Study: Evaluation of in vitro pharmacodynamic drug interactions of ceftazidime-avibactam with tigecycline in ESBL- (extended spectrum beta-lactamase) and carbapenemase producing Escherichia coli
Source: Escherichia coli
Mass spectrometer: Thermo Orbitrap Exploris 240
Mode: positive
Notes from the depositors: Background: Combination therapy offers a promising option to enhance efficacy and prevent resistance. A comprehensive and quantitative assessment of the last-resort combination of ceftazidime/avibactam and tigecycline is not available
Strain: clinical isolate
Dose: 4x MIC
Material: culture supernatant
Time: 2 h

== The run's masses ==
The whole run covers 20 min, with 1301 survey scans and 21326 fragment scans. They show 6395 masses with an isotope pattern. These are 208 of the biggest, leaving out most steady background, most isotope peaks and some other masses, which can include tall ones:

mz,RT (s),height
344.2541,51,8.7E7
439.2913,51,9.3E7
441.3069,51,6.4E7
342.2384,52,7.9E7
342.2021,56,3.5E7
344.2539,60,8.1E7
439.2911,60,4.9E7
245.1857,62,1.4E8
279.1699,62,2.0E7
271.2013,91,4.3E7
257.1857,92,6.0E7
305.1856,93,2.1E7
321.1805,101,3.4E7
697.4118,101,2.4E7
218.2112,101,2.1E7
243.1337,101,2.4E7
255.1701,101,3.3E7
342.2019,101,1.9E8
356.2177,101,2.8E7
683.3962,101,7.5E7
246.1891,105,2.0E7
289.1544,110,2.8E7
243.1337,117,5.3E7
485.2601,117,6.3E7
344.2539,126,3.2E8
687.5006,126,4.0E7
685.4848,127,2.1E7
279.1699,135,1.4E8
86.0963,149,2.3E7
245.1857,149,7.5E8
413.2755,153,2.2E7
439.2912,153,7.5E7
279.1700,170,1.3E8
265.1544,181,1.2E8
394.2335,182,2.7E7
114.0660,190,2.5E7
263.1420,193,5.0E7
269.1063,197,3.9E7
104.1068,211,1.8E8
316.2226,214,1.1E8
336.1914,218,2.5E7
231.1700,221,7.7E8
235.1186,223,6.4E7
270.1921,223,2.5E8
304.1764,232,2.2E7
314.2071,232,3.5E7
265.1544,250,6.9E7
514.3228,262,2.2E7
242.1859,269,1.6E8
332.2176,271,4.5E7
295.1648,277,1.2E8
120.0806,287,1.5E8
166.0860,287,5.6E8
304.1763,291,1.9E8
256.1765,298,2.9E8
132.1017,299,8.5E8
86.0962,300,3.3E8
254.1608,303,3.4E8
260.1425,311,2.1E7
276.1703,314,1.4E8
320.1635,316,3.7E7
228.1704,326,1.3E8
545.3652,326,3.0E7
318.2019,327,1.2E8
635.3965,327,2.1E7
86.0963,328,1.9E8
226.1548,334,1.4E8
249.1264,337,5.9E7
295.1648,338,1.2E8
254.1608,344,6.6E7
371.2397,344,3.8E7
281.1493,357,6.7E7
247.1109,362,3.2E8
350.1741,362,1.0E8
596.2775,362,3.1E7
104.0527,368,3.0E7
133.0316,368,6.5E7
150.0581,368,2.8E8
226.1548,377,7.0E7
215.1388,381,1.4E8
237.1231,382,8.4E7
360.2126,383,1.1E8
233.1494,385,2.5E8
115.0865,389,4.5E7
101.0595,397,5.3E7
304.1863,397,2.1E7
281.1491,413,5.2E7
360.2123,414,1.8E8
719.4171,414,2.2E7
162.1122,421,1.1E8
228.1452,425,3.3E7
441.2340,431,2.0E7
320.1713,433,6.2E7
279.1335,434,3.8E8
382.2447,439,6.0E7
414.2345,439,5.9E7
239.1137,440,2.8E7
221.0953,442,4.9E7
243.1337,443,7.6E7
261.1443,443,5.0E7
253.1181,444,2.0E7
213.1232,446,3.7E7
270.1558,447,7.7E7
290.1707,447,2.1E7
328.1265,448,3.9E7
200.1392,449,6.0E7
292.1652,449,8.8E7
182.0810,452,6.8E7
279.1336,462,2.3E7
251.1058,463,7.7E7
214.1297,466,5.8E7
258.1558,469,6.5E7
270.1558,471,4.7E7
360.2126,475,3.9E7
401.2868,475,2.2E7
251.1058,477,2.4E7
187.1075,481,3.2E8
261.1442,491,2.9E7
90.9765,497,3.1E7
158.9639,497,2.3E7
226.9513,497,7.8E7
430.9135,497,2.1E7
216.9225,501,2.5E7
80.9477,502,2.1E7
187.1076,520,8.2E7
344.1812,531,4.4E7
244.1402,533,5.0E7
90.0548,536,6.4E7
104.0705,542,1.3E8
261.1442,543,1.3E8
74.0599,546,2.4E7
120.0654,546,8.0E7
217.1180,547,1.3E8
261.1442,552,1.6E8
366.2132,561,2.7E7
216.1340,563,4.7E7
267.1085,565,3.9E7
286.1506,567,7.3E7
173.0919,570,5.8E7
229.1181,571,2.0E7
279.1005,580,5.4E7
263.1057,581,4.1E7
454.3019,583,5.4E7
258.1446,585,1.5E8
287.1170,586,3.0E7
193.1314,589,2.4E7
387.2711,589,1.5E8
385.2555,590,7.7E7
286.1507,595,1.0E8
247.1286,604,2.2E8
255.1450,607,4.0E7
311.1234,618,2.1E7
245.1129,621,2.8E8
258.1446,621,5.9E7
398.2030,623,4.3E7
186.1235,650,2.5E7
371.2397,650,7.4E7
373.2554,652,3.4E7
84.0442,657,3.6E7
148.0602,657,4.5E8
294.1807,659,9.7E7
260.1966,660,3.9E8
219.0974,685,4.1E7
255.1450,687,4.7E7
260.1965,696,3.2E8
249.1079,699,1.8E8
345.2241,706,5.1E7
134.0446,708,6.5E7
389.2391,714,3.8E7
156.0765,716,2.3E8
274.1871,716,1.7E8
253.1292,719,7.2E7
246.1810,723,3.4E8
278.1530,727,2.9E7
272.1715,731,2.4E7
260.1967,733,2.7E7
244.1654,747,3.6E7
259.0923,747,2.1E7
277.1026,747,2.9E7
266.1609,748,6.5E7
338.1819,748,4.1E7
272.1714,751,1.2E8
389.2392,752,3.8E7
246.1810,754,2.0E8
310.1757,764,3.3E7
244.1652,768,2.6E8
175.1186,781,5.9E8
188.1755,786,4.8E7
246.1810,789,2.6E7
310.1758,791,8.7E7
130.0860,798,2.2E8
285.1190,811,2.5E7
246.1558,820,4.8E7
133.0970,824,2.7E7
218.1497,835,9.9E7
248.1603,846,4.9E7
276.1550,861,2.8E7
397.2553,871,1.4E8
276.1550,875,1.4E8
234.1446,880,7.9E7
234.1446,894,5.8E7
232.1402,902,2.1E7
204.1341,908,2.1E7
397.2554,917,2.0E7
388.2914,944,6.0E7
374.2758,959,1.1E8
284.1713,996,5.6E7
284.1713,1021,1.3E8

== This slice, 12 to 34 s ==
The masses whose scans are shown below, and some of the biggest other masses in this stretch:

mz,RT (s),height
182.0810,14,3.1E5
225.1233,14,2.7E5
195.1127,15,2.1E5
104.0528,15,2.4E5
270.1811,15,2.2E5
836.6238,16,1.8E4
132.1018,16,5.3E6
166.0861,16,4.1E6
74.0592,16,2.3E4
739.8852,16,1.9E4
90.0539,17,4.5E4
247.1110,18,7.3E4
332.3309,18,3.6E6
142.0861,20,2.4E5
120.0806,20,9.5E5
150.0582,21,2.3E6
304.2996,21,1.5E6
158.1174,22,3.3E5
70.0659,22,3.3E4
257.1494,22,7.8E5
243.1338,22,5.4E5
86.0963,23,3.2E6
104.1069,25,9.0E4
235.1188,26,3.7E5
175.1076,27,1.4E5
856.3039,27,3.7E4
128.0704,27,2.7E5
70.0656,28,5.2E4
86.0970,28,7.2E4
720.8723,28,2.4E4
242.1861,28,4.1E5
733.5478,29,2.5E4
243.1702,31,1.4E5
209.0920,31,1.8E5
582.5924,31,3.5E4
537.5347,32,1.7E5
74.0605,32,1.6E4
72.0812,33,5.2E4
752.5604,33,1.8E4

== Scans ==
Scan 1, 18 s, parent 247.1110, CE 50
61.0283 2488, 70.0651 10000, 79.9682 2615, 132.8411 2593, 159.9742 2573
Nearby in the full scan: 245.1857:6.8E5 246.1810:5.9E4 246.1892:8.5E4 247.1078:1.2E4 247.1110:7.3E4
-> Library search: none. Tentative formulas, best first: C10H19N2O3S+ 0.10. By mass alone: 70.0651 C4H8N+, 61.0283 C2H5O2+.

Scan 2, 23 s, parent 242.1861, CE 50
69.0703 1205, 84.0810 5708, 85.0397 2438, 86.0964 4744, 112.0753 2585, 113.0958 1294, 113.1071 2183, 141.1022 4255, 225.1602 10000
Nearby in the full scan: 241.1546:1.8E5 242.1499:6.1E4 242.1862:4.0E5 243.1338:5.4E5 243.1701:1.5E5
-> C12H24N3O2+; most likely C12H23N3O2 as [M+H]+. No structure assigned.
Fragment ions: 69.0703 C5H9+ (C7H15N3O2 lost) | 84.0810 C5H10N+ (C7H14N2O2 lost) | 85.0397 C3H5N2O+ (C9H19NO lost) | 86.0964 C5H12N+ (C7H12N2O2 lost) | 112.0753 C6H10NO+ (C6H14N2O lost) | 113.0958 C7H13O+ (C5H11N3O lost) | 113.1071 C6H13N2+ (C6H11NO2 lost) | 141.1022 C7H13N2O+ (C5H11NO lost) | 225.1602 C12H21N2O2+ (NH3 lost)
Ranked candidates for C12H23N3O2 [M+H]+: 3-(4-aminobutyl)-6-(2-methylpropyl)piperazine-2,5-dione, CC(C)CC1NC(=O)C(CCCCN)NC1=O: 0.34 | 3-(4-aminobutyl)-6-[(2S)-butan-2-yl]piperazine-2,5-dione, CCC(C)C1NC(=O)C(CCCCN)NC1=O (in silico): 0.12 | none of these: 0.54

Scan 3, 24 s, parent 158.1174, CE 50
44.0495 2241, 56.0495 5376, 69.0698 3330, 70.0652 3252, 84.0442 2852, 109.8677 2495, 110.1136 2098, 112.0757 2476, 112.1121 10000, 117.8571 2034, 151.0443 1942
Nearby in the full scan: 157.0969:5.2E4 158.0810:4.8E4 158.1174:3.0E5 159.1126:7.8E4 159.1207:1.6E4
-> C8H16NO2+; most likely C8H15NO2 as [M+H]+. No structure assigned. Class: Carboxylic acids and derivatives.
Fragment ions: 44.0495 C2H6N+ (C6H10O2 lost) | 56.0495 C3H6N+ (C5H10O2 lost) | 69.0698 C5H9+ (C3H7NO2 lost) | 70.0652 C4H8N+ (C4H8O2 lost) | 84.0442 C4H6NO+ (C4H10O lost) | 112.0757 C6H10NO+ (C2H6O lost) | 112.1121 C7H14N+ (CH2O2 lost)
Ranked candidates for C8H15NO2 [M+H]+: 2-(ethenylamino)-4-methylpentanoic acid, C=CNC(CC(C)C)C(=O)O: 0.15 | 2-methyl-4-(2-methylpropyl)-1,3-oxazolidin-5-one, CC(C)CC1NC(C)OC1=O: 0.09 | 2-(pentylideneamino)propanoic acid, CCCCC=NC(C)C(=O)O: 0.06 | C=CNC(C(=O)O)C(C)CC (in silico): 0.05 | none of these: 0.65

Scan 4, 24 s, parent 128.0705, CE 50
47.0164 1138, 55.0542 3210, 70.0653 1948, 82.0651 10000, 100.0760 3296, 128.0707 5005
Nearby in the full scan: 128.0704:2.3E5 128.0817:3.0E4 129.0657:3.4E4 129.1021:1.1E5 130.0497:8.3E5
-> The ion is C6H10NO2+.
Fragment ions: 55.0542 C4H7+ (C2H3NO2 lost) | 70.0653 C4H8N+ (C2H2O2 lost) | 82.0651 C5H8N+ (CH2O2 lost) | 100.0760 C5H10NO+ (CO lost) | 128.0707 C6H10NO2+ (precursor)
Ranked candidates: O=C(O)C1=NCCCC1 as [M+H]+: 0.31 | Isoguvacine, O=C(O)C1=CCNCC1 as [M+H]+: 0.07 | O=C(O)C1CCC(O)CN1 as [M+H-H2O]+: 0.04 | 4-Methylene-proline, C=C1CNC(C(=O)O)C1 as [M+H]+: 0.04 | none of these: 0.54

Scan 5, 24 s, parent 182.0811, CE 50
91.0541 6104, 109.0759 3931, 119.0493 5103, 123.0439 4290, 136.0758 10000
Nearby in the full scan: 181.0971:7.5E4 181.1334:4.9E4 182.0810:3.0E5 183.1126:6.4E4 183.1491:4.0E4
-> [M+H]+ of C9H11NO3: Tyrosine, NC(Cc1ccc(O)cc1)C(=O)O. Class: Carboxylic acids and derivatives.
Fragment ions: 91.0541 C7H7+ benzyl/tropylium | 119.0493 C8H7O+ (CH5NO2 lost) | 123.0439 C7H7O2+ (C2H5NO lost) | 136.0758 C8H10NO+ tyrosine immonium
Ranked candidates for C9H11NO3 [M+H]+: Tyrosine, NC(Cc1ccc(O)cc1)C(=O)O: 0.93 | none of these: 0.07

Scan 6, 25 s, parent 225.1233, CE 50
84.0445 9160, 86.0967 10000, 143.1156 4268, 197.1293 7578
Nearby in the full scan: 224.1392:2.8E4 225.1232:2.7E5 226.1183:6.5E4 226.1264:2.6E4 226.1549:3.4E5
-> The ion is C11H17N2O3+. Class: Carboxylic acids and derivatives.
Fragment ions: 84.0445 C4H6NO+ (C7H11NO2 lost) | 86.0967 C5H12N+ (C6H5NO3 lost)
Ranked candidates for C11H18N2O4 [M+H-H2O]+: Pyroglutamylleucine, CC(C)CC(NC(=O)C1CCC(=O)N1)C(=O)O: 0.18 | PyroglutamylIsoleucine, CCC(C)C(NC(=O)C1CCC(=O)N1)C(=O)O: 0.04 | none of these: 0.78

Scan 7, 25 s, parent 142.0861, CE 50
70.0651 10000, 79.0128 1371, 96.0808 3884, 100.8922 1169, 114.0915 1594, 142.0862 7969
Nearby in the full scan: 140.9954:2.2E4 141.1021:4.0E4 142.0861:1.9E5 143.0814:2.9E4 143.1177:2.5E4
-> The ion is C7H12NO2+.
Fragment ions: 70.0651 C4H8N+ (C3H4O2 lost) | 96.0808 C6H10N+ (CH2O2 lost) | 114.0915 C6H12NO+ (CO lost) | 142.0862 C7H12NO2+ (precursor)
Ranked candidates for C7H11NO2 [M+H]+: CC1OC(=O)C2CCCN12: 0.14 | none of these: 0.86

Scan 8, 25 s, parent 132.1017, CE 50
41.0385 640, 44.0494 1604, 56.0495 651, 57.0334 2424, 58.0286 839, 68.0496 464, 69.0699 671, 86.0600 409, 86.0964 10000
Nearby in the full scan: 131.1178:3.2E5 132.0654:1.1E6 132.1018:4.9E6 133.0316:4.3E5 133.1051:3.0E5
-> Tentative: Leucine (C6H13NO2, [M+H]+), CC(C)CC(N)C(=O)O, or a close isomer. Alternative with the same formula: Norleucine (CCCCC(N)C(=O)O).
Fragment ions: 41.0385 C3H5+ (C3H9NO2 lost) | 44.0494 C2H6N+ (C4H8O2 lost) | 69.0699 C5H9+ (CH5NO2 lost) | 86.0964 C5H12N+ (CH2O2 lost)

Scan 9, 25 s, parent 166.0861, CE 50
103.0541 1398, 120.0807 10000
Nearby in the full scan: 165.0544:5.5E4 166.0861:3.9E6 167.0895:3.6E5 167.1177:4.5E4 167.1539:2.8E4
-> [M+H]+, C9H11NO2, NC(Cc1ccccc1)C(=O)O, Phenylalanine [level 2].
Fragment ions: 103.0541 C8H7+ (CH5NO2 lost) | 120.0807 C8H10N+ (CH2O2 lost)

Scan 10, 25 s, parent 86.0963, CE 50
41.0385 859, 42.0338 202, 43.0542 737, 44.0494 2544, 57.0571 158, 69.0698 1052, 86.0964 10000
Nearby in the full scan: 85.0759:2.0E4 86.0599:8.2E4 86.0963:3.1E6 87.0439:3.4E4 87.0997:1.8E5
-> The ion is C5H12N+. Possibly formed in the source.
Fragment ions: 41.0385 C3H5+ (C2H7N lost) | 42.0338 C2H4N+ (C3H8 lost) | 43.0542 C3H7+ (C2H5N lost) | 44.0494 C2H6N+ (C3H6 lost) | 69.0698 C5H9+ (NH3 lost) | 86.0964 C5H12N+ (precursor)

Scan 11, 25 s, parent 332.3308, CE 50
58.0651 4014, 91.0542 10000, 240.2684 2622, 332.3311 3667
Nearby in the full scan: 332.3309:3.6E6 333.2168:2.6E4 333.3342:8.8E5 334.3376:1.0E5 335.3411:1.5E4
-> Benzyl-dimethyl-tetradecylammonium, CCCCCCCCCCCCCC[N+](C)(C)Cc1ccccc1 or a close isomer (C23H42N, [M]+). Class: Benzene and substituted derivatives.
Fragment ions: 58.0651 C3H8N+ | 91.0542 C7H7+ | 240.2684 C16H34N+ (C7H8 lost) | 332.3311 C23H42N+ (precursor)

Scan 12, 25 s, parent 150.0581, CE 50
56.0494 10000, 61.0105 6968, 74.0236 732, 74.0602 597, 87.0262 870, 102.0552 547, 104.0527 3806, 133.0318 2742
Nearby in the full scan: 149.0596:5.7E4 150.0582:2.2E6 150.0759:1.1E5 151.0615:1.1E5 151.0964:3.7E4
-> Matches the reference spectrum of Methionine. Formula C5H11NO2S, ion [M+H]+, structure CSCCC(N)C(=O)O. Compound class: Organic acids and derivatives > Carboxylic acids and derivatives.
Fragment ions: 56.0494 C3H6N+ (C2H6O2S lost) | 61.0105 C2H5S+ (C3H7NO2 lost) | 74.0236 C2H4NO2+ (C3H8S lost) | 74.0602 C3H8NO+ (C2H4OS lost) | 87.0262 C4H7S+ (CH5NO2 lost) | 102.0552 C4H8NO2+ (CH4S lost) | 104.0527 C4H10NS+ (CH2O2 lost) | 133.0318 C5H9O2S+ (NH3 lost)

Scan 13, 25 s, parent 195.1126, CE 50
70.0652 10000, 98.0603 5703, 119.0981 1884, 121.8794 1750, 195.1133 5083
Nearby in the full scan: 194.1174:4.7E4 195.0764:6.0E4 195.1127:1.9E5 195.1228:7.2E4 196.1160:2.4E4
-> The ion is C10H15N2O2+.
Fragment ions: 70.0652 C4H8N+ (C6H7NO2 lost) | 98.0603 C5H8NO+ (C5H7NO lost) | 195.1133 C10H15N2O2+ (precursor)

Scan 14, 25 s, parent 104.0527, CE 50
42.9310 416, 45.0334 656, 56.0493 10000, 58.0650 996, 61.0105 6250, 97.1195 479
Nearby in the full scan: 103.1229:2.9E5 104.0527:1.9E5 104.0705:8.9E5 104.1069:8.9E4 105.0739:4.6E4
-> The ion is C4H10NS+. Possibly formed in the source.
Fragment ions: 56.0493 C3H6N+ (CH4S lost) | 58.0650 C3H8N+ (CH2S lost) | 61.0105 C2H5S+ (C2H5N lost)

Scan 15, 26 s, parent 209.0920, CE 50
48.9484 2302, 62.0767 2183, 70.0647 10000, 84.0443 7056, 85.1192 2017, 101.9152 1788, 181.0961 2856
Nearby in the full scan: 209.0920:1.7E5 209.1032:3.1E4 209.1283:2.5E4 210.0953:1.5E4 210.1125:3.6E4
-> The ion is C10H13N2O3+. Class: Carboxylic acids and derivatives.
Fragment ions: 70.0647 C4H8N+ (C6H5NO3 lost) | 84.0443 C4H6NO+ (C6H7NO2 lost) | 181.0961 C9H13N2O2+ (CO lost)
Ranked candidates: 1,7-diazatricyclo[7.3.0.03,7]dodecane-2,6,8-trione, O=C1C2CCC(=O)N2C(=O)C2CCCN12 as [M+H]+: 0.21 | Cyclo(Pro-Glu), O=C(O)CCC1NC(=O)C2CCCN2C1=O as [M+H-H2O]+: 0.10 | PyroGlu-Pro, O=C1CCC(C(=O)N2CCCC2C(=O)O)N1 as [M+H-H2O]+: 0.06 | none of these: 0.63

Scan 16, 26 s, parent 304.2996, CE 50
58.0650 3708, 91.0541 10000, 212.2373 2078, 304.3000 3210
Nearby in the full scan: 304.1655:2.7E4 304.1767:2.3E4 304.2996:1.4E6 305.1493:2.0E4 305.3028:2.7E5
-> The ion is C21H38N+.
Fragment ions: 58.0650 C3H8N+ | 91.0541 C7H7+ | 212.2373 C14H30N+ (C7H8 lost) | 304.3000 C21H38N+ (precursor)

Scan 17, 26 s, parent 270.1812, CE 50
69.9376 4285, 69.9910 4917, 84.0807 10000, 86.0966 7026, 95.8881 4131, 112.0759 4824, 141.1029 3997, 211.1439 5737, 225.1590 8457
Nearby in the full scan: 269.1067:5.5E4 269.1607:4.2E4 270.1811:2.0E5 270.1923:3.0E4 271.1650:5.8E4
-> The ion is C13H24N3O3+. Class: Carboxylic acids and derivatives.
Fragment ions: 84.0807 C5H10N+ (C8H14N2O3 lost) | 86.0966 C5H12N+ (C8H12N2O3 lost) | 112.0759 C6H10NO+ (C7H14N2O2 lost) | 141.1029 C7H13N2O+ (C6H11NO2 lost) | 211.1439 C11H19N2O2+ (C2H5NO lost) | 225.1590 C12H21N2O2+ (CH3NO lost)

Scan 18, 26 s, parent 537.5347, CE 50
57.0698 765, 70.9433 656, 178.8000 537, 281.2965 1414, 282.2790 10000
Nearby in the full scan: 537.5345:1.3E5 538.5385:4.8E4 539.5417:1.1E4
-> The ion is C34H69N2O2+. Class: Fatty Acyls.
Fragment ions: 57.0698 C4H9+ | 282.2790 C18H36NO+

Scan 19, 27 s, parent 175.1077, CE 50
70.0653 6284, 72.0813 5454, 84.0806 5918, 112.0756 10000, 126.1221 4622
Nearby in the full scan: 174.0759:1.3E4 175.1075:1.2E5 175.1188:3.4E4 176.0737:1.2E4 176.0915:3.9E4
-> The ion is C7H15N2O3+.
Fragment ions: 70.0653 C4H8N+ (C3H7NO3 lost) | 72.0813 C4H10N+ (C3H5NO3 lost) | 84.0806 C5H10N+ (C2H5NO3 lost) | 112.0756 C6H10NO+ (CH5NO2 lost)
Ranked candidates for C7H14N2O3 [M+H]+: N-epsilon-Formyl-L-lysine, NC(CCCCNC=O)C(=O)O: 0.14 | none of these: 0.86

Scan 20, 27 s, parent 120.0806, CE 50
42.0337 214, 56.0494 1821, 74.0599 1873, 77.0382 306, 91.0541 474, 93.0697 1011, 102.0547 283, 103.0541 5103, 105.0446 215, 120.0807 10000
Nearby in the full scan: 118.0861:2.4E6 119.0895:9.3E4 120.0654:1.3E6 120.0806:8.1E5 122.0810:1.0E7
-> The ion is C8H10N+. Possibly formed in the source.
Fragment ions: 42.0337 C2H4N+ (C6H6 lost) | 56.0494 C3H6N+ (C5H4 lost) | 77.0382 C6H5+ (C2H5N lost) | 91.0541 C7H7+ (CH3N lost) | 93.0697 C7H9+ (HCN lost) | 103.0541 C8H7+ (NH3 lost) | 120.0807 C8H10N+ (precursor)

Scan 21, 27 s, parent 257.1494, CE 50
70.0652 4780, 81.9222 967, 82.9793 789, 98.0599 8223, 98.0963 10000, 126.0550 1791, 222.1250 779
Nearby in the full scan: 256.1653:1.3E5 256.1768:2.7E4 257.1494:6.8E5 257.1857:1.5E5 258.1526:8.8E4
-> The ion is C12H21N2O4+. Class: Carboxylic acids and derivatives.
Fragment ions: 70.0652 C4H8N+ (C8H13NO4 lost) | 98.0599 C5H8NO+ (C7H13NO3 lost) | 98.0963 C6H12N+ (C6H9NO4 lost) | 126.0550 C6H8NO2+ (C6H13NO2 lost)

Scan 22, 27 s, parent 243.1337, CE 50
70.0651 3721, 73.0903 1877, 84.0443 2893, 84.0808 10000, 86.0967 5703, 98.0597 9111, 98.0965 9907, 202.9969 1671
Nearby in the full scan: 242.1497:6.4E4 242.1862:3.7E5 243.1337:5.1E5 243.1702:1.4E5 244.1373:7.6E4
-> The ion is C11H19N2O4+.
Fragment ions: 70.0651 C4H8N+ (C7H11NO4 lost) | 84.0443 C4H6NO+ (C7H13NO3 lost) | 84.0808 C5H10N+ (C6H9NO4 lost) | 86.0967 C5H12N+ (C6H7NO4 lost) | 98.0597 C5H8NO+ (C6H11NO3 lost) | 98.0965 C6H12N+ (C5H7NO4 lost)

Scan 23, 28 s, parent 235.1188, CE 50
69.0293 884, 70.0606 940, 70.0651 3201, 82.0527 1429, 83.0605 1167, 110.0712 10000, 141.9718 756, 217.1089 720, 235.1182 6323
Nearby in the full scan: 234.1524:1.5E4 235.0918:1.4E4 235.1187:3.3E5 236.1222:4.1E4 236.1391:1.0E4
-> The ion is C11H15N4O2+. Class: Carboxylic acids and derivatives.
Fragment ions: 70.0651 C4H8N+ (C7H7N3O2 lost) | 83.0605 C4H7N2+ (C7H8N2O2 lost) | 110.0712 C5H8N3+ (C6H7NO2 lost) | 217.1089 C11H13N4O+ (H2O lost) | 235.1182 C11H15N4O2+ (precursor)

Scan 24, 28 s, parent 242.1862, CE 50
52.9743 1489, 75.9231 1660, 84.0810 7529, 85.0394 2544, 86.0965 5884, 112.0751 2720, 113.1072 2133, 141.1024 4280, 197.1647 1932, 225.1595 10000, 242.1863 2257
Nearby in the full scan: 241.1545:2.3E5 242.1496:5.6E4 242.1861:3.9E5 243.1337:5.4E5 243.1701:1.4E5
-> C12H24N3O2+; most likely C12H23N3O2 as [M+H]+. No structure assigned.
Fragment ions: 84.0810 C5H10N+ (C7H14N2O2 lost) | 85.0394 C3H5N2O+ (C9H19NO lost) | 86.0965 C5H12N+ (C7H12N2O2 lost) | 112.0751 C6H10NO+ (C6H14N2O lost) | 113.1072 C6H13N2+ (C6H11NO2 lost) | 141.1024 C7H13N2O+ (C5H11NO lost) | 197.1647 C11H21N2O+ (CH3NO lost) | 225.1595 C12H21N2O2+ (NH3 lost) | 242.1863 C12H24N3O2+ (precursor)
Ranked candidates for C12H23N3O2 [M+H]+: 3-(4-aminobutyl)-6-(2-methylpropyl)piperazine-2,5-dione, CC(C)CC1NC(=O)C(CCCCN)NC1=O: 0.34 | 3-(4-aminobutyl)-6-[(2S)-butan-2-yl]piperazine-2,5-dione, CCC(C)C1NC(=O)C(CCCCN)NC1=O (in silico): 0.12 | none of these: 0.54

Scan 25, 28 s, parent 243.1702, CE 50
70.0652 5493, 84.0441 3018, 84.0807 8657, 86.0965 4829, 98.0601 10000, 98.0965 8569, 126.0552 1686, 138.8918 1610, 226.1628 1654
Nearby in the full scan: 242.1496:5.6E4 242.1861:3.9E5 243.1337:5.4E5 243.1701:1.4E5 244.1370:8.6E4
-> The ion is C12H23N2O3+.
Fragment ions: 70.0652 C4H8N+ (C8H15NO3 lost) | 84.0441 C4H6NO+ (C8H17NO2 lost) | 84.0807 C5H10N+ (C7H13NO3 lost) | 86.0965 C5H12N+ (C7H11NO3 lost) | 98.0601 C5H8NO+ (C7H15NO2 lost) | 98.0965 C6H12N+ (C6H11NO3 lost) | 126.0552 C6H8NO2+ (C6H15NO lost)

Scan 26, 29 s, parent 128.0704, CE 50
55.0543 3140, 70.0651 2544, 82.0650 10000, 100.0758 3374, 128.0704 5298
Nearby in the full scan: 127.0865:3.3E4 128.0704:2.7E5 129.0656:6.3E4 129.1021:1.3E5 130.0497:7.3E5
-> The ion is C6H10NO2+.
Fragment ions: 55.0543 C4H7+ (C2H3NO2 lost) | 70.0651 C4H8N+ (C2H2O2 lost) | 82.0650 C5H8N+ (CH2O2 lost) | 100.0758 C5H10NO+ (CO lost) | 128.0704 C6H10NO2+ (precursor)
Ranked candidates: O=C(O)C1=NCCCC1 as [M+H]+: 0.31 | Isoguvacine, O=C(O)C1=CCNCC1 as [M+H]+: 0.07 | O=C(O)C1CCC(O)CN1 as [M+H-H2O]+: 0.04 | 4-Methylene-proline, C=C1CNC(C(=O)O)C1 as [M+H]+: 0.04 | none of these: 0.54

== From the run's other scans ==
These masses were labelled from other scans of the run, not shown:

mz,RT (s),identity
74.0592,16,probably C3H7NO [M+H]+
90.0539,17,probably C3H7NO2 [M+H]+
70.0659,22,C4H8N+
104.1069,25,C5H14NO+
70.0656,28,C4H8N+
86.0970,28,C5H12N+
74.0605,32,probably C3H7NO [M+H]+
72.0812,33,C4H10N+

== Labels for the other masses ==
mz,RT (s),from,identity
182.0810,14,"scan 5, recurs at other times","Tyrosine, C9H11NO3 [M+H]+ (perhaps background, or a peak's tail)"
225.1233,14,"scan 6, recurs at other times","C11H17N2O3+ (perhaps background, or a peak's tail)"
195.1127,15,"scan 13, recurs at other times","C10H15N2O2+ (perhaps background, or a peak's tail)"
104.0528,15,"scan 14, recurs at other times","C4H10NS+ (perhaps background, or a peak's tail)"
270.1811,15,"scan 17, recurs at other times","C13H24N3O3+ (perhaps background, or a peak's tail)"
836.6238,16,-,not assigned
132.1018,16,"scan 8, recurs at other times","tentatively Leucine or an isomer, C6H13NO2 [M+H]+ (perhaps background, or a peak's tail)"
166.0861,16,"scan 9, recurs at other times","putatively Phenylalanine, C9H11NO2 [M+H]+ (perhaps background, or a peak's tail)"
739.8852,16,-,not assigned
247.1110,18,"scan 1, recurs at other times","not assigned (perhaps background, or a peak's tail)"
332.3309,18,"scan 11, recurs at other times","Benzyl-dimethyl-tetradecylammonium or an isomer, C23H42N [M]+, usually a lab contaminant (perhaps background, or a peak's tail)"
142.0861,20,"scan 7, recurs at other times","C7H12NO2+ (perhaps background, or a peak's tail)"
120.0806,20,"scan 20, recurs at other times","C8H10N+ (perhaps background, or a peak's tail)"
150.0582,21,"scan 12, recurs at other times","putatively Methionine, C5H11NO2S [M+H]+ (perhaps background, or a peak's tail)"
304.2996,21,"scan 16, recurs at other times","C21H38N+ (perhaps background, or a peak's tail)"
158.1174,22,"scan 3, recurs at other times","probably C8H15NO2 [M+H]+ (perhaps background, or a peak's tail)"
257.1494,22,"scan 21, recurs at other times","C12H21N2O4+ (perhaps background, or a peak's tail)"
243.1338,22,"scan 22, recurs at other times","C11H19N2O4+ (perhaps background, or a peak's tail)"
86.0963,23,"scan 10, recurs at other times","C5H12N+ (perhaps background, or a peak's tail)"
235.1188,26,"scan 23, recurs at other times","C11H15N4O2+ (perhaps background, or a peak's tail)"
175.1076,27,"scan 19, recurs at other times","C7H15N2O3+ (perhaps background, or a peak's tail)"
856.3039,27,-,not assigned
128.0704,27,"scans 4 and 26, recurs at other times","C6H10NO2+ (perhaps background, or a peak's tail)"
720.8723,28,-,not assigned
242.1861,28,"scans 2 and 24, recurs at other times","probably C12H23N3O2 [M+H]+ (perhaps background, or a peak's tail)"
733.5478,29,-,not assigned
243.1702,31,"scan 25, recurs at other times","C12H23N2O3+ (perhaps background, or a peak's tail)"
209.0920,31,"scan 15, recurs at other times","C10H13N2O3+ (perhaps background, or a peak's tail)"
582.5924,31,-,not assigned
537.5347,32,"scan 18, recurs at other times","C34H69N2O2+ (perhaps background, or a peak's tail)"
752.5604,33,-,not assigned